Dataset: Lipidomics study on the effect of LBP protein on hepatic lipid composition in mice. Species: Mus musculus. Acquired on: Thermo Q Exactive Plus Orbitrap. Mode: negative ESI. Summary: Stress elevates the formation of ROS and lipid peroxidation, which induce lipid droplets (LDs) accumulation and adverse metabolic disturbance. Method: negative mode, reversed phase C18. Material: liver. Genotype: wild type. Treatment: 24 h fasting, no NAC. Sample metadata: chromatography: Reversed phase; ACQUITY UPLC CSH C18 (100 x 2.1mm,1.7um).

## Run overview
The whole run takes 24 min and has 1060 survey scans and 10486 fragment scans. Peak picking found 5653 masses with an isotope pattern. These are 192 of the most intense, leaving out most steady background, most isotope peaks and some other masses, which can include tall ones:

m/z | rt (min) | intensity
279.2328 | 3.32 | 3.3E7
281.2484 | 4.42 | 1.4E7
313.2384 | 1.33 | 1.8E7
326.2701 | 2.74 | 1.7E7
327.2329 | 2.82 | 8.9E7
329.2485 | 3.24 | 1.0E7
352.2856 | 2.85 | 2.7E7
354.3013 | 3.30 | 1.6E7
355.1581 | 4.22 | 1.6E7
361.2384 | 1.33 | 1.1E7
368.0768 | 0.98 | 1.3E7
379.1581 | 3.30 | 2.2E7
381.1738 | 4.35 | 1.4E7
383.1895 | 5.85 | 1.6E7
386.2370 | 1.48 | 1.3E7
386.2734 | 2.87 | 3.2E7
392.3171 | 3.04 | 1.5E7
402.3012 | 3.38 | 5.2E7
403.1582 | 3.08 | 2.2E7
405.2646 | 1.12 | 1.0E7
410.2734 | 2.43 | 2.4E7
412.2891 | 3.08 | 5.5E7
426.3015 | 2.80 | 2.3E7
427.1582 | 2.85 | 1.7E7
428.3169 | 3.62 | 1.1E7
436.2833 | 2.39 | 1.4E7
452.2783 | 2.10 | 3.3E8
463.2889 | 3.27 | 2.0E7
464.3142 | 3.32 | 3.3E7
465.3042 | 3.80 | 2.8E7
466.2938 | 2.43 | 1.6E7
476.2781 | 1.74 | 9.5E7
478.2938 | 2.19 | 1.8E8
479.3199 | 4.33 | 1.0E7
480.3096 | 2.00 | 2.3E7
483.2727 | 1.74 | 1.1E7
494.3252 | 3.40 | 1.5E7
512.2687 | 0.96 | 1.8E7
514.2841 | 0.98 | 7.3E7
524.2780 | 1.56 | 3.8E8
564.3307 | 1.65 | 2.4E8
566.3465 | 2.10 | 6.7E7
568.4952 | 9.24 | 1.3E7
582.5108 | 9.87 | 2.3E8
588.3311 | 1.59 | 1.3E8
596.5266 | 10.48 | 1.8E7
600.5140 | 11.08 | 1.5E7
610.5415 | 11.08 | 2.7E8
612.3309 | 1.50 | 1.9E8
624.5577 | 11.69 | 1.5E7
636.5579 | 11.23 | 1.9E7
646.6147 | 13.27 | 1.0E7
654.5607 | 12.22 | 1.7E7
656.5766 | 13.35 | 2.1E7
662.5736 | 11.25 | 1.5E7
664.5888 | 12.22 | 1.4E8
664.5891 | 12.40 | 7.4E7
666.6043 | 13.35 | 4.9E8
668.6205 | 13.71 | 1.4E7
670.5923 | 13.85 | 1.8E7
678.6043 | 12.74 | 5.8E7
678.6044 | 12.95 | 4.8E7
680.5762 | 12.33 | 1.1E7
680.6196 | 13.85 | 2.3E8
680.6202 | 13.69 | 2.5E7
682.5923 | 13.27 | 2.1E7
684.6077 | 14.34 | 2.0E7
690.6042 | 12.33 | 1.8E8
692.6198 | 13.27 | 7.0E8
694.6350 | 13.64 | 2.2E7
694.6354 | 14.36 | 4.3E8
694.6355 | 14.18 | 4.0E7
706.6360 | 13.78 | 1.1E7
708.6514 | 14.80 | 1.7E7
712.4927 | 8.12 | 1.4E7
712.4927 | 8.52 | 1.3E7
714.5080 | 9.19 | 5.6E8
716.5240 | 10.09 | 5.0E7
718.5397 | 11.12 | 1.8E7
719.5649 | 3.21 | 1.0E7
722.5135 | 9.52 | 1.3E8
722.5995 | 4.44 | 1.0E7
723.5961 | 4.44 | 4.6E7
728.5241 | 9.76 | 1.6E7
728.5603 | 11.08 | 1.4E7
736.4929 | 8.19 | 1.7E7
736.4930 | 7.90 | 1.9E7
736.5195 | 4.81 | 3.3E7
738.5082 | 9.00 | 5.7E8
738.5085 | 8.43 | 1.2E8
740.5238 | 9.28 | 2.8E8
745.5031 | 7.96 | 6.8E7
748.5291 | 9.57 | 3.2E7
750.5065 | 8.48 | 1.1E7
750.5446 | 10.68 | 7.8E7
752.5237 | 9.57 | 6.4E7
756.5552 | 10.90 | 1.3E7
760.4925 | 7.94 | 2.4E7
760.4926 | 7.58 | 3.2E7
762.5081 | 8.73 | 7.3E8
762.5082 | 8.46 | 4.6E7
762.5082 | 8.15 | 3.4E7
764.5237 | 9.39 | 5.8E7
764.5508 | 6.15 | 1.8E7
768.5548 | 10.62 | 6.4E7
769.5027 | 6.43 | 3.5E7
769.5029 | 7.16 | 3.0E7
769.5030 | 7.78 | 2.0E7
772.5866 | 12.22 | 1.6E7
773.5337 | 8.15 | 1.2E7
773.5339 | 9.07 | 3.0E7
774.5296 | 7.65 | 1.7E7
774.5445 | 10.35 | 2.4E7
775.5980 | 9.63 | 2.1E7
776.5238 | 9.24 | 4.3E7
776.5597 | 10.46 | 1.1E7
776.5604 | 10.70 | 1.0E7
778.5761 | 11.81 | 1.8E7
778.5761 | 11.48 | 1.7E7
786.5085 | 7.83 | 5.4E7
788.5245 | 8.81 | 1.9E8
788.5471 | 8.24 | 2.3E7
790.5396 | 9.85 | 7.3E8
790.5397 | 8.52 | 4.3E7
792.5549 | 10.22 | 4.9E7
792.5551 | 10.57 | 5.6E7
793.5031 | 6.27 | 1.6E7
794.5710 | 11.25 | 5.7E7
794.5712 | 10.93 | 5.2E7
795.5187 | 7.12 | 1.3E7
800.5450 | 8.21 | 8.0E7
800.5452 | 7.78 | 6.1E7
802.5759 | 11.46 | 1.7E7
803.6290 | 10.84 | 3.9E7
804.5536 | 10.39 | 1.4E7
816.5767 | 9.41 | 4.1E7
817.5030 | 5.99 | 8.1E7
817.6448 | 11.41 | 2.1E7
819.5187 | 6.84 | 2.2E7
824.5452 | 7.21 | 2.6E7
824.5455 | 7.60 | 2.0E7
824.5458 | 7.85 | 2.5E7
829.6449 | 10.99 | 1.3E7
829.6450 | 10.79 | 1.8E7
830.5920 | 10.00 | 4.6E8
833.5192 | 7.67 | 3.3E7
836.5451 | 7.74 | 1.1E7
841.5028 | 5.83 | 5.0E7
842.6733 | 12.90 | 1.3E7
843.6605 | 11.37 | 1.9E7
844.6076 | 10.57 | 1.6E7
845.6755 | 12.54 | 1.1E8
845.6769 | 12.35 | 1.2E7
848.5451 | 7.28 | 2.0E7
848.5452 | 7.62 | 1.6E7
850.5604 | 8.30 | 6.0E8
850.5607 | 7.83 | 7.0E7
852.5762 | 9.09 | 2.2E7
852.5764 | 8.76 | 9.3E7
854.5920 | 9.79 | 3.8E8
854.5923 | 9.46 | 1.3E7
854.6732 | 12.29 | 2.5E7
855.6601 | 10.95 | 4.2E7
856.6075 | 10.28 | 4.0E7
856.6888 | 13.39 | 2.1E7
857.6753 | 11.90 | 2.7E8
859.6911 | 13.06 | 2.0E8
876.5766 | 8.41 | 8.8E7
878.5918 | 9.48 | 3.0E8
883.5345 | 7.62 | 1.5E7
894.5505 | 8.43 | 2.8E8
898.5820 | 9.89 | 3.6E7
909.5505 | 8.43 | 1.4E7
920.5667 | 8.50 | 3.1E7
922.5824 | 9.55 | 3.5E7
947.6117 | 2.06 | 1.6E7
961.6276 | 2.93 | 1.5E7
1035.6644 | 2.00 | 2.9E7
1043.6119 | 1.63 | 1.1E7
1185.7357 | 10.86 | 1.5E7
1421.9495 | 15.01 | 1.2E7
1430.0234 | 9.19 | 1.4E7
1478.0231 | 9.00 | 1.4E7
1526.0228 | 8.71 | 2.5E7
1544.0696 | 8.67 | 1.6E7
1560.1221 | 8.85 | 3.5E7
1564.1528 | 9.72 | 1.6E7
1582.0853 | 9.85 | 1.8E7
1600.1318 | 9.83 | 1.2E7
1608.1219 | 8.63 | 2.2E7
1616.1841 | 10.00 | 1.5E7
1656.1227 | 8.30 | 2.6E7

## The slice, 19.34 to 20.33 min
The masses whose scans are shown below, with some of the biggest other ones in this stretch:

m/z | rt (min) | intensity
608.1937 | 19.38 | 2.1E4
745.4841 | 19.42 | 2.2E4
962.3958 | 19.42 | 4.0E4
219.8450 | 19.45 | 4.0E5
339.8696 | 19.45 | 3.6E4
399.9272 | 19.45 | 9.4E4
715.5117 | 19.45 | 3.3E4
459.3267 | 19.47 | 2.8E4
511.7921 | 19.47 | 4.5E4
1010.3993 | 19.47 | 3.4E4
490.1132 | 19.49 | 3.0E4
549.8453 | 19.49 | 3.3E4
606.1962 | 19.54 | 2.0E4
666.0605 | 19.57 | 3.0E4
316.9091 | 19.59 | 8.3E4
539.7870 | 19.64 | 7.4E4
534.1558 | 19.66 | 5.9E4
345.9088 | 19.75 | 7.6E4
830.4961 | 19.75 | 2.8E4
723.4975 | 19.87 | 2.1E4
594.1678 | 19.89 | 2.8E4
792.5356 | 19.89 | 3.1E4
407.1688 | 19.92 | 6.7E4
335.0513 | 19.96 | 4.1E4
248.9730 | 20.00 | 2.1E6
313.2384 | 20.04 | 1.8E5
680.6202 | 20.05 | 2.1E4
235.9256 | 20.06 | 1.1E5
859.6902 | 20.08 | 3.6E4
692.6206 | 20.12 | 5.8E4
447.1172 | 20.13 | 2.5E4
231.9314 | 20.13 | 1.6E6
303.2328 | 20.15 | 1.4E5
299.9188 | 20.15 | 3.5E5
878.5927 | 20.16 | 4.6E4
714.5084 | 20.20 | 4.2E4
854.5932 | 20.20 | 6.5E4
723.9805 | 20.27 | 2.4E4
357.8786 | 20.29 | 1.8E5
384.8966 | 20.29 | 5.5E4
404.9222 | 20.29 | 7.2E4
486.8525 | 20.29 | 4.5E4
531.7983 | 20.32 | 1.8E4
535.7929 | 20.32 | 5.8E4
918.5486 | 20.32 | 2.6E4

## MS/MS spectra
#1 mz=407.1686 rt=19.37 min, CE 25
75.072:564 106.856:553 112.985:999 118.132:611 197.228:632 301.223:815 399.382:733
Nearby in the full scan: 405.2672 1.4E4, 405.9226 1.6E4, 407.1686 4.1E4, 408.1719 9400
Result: Composition C19H26F3O6-; not identified further. This ion alone may not settle the call. Much of the strong signal is not assigned to this ion.

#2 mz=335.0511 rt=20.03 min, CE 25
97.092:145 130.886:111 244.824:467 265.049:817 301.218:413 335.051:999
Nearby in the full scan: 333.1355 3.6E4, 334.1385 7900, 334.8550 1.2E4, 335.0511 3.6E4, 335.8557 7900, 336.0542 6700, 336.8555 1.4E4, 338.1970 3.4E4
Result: Likely Bisphenol AF, Oc1ccc(C(c2ccc(O)cc2)(C(F)(F)F)C(F)(F)F)cc1 (C15H10F6O2, [M-H]-).

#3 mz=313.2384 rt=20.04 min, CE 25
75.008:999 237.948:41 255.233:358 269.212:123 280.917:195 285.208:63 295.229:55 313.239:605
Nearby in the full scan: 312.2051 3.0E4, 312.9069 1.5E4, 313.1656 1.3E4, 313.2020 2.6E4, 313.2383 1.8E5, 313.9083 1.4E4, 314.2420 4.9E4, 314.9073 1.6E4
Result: C18H33O4-; most likely C18H34O4 as [M-H]-. No structure assigned.

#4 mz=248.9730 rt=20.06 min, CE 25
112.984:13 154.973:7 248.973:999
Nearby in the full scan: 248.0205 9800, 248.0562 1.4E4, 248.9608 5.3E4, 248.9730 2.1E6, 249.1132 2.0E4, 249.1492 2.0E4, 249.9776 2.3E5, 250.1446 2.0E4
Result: Reads as inorganic or metal-containing ion. A better scan would help confirm this. Confidence 0.78.

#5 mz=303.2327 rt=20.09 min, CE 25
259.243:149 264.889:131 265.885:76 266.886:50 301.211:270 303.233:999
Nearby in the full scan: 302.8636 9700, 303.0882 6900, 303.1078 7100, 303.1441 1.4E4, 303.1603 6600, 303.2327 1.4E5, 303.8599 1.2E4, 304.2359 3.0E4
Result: Ion formula probably C20H31O2-.

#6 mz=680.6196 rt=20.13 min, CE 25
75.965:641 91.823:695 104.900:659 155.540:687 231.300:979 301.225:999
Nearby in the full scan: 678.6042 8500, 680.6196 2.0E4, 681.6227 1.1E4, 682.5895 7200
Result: Ion formula probably C42H82NO5-. Much of the strong signal is not assigned to this ion.

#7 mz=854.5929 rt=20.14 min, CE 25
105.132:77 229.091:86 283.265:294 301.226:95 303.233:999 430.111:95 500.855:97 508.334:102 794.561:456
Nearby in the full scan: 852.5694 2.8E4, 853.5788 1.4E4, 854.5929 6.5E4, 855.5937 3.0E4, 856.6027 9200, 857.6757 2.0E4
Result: Lipid PC 38:4 (C46H84NO8P, [M+HCOO]-); chains and positions are not fixed. Confidence 0.94.
Fragment ions: 283.265 = C18H35O2-; 303.233 = C20H31O2-

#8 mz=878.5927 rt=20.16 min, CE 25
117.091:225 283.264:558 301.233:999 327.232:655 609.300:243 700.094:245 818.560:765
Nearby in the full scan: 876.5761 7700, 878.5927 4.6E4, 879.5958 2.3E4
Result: Composition C49H85NO10P-; not identified further. A better scan would help confirm this.

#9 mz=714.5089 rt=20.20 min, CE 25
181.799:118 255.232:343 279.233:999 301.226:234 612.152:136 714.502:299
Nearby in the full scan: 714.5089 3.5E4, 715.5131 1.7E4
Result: Probably PE 34:2, C39H74NO8P, as [M-H]-. Confidence 0.81.
Fragment ions: 255.232 = C16H31O2-; 279.233 = C18H31O2-; 714.502 = C39H73NO8P- (precursor)

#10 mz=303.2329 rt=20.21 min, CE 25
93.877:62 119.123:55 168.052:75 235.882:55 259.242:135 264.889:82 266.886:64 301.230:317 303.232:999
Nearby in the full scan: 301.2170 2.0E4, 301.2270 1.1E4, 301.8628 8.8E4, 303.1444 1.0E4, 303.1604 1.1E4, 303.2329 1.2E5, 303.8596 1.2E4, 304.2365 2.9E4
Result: Ion formula probably C20H31O2-. A better scan would help confirm this.

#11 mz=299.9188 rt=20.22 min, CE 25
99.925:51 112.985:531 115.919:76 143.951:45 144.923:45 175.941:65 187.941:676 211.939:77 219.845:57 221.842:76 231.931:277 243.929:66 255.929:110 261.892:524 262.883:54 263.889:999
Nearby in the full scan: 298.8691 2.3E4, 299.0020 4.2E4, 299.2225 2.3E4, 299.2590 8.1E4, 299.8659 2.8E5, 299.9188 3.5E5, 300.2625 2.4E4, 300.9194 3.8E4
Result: Reads as inorganic or metal-containing ion. Confidence 0.80.

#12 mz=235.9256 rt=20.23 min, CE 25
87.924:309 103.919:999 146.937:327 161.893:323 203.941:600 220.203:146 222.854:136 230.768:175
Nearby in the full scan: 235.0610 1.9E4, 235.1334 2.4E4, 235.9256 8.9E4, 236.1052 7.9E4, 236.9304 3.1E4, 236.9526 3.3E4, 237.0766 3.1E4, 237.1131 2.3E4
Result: Reads as inorganic or metal-containing ion. Confidence 0.80. The spectrum may be mixed.

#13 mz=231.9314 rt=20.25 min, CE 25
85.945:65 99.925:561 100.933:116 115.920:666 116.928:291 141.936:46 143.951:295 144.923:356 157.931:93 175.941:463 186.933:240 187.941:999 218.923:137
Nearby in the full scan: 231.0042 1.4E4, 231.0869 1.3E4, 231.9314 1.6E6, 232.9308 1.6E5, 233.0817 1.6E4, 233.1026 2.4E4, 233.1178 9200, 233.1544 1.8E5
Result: Reads as inorganic or metal-containing ion. Confidence 0.80.

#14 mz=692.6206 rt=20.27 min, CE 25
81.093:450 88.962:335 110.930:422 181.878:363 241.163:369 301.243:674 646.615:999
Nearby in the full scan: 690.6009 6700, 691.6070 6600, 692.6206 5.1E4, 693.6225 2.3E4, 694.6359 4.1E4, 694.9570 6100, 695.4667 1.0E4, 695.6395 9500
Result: Composition C43H82NO5-; not identified further.

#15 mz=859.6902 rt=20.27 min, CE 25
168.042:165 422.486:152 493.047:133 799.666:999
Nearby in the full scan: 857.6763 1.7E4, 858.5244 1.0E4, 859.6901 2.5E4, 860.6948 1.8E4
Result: Ion formula probably C48H96N2O8P-.

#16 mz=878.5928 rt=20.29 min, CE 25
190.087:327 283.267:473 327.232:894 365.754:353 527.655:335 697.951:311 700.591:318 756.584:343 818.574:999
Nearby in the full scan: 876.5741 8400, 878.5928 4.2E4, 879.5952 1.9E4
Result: Composition C49H85NO10P-; not identified further.

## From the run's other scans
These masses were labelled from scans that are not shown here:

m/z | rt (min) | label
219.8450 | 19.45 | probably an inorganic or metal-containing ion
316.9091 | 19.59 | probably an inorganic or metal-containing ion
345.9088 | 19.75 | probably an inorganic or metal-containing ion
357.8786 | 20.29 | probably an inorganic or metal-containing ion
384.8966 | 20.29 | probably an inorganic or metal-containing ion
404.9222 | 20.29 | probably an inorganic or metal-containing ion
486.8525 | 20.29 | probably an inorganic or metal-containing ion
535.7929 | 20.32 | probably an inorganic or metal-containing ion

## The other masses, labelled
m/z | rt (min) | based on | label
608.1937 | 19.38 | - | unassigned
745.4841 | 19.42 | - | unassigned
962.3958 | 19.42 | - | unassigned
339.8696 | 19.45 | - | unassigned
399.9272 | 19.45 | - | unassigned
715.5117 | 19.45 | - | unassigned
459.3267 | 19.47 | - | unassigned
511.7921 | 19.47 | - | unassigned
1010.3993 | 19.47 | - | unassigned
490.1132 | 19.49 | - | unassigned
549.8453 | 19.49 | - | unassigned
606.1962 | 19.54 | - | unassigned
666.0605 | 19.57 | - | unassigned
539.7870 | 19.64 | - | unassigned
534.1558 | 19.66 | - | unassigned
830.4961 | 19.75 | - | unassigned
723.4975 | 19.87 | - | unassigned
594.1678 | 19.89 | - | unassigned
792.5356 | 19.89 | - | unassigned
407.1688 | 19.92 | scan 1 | probably C19H26F3O6- (the spectrum may be mixed)
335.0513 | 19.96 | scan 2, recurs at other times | likely Bisphenol AF, C15H10F6O2 [M-H]-, usually a lab contaminant (perhaps background, or a peak's tail)
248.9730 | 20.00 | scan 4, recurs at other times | probably an inorganic or metal-containing ion (perhaps background, or a peak's tail)
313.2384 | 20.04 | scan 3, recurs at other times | probably C18H34O4 [M-H]- (perhaps background, or a peak's tail)
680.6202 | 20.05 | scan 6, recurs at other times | tentatively C42H82NO5- (the spectrum may be mixed) (perhaps background, or a peak's tail)
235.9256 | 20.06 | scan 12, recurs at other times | probably an inorganic or metal-containing ion (perhaps background, or a peak's tail)
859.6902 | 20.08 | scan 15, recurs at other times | tentatively C48H96N2O8P- (perhaps background, or a peak's tail)
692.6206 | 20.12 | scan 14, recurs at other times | probably C43H82NO5- (perhaps background, or a peak's tail)
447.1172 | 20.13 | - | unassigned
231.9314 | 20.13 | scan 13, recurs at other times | probably an inorganic or metal-containing ion (perhaps background, or a peak's tail)
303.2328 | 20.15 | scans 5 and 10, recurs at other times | tentatively C20H31O2- (perhaps background, or a peak's tail)
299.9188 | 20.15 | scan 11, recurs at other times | probably an inorganic or metal-containing ion (perhaps background, or a peak's tail)
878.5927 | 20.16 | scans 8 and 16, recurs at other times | probably C49H85NO10P- (perhaps background, or a peak's tail)
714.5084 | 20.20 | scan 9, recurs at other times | likely PE 34:2, C39H74NO8P [M-H]- (perhaps background, or a peak's tail)
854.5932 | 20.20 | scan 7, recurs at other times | PC 38:4, C46H84NO8P [M+HCOO]- (perhaps background, or a peak's tail)
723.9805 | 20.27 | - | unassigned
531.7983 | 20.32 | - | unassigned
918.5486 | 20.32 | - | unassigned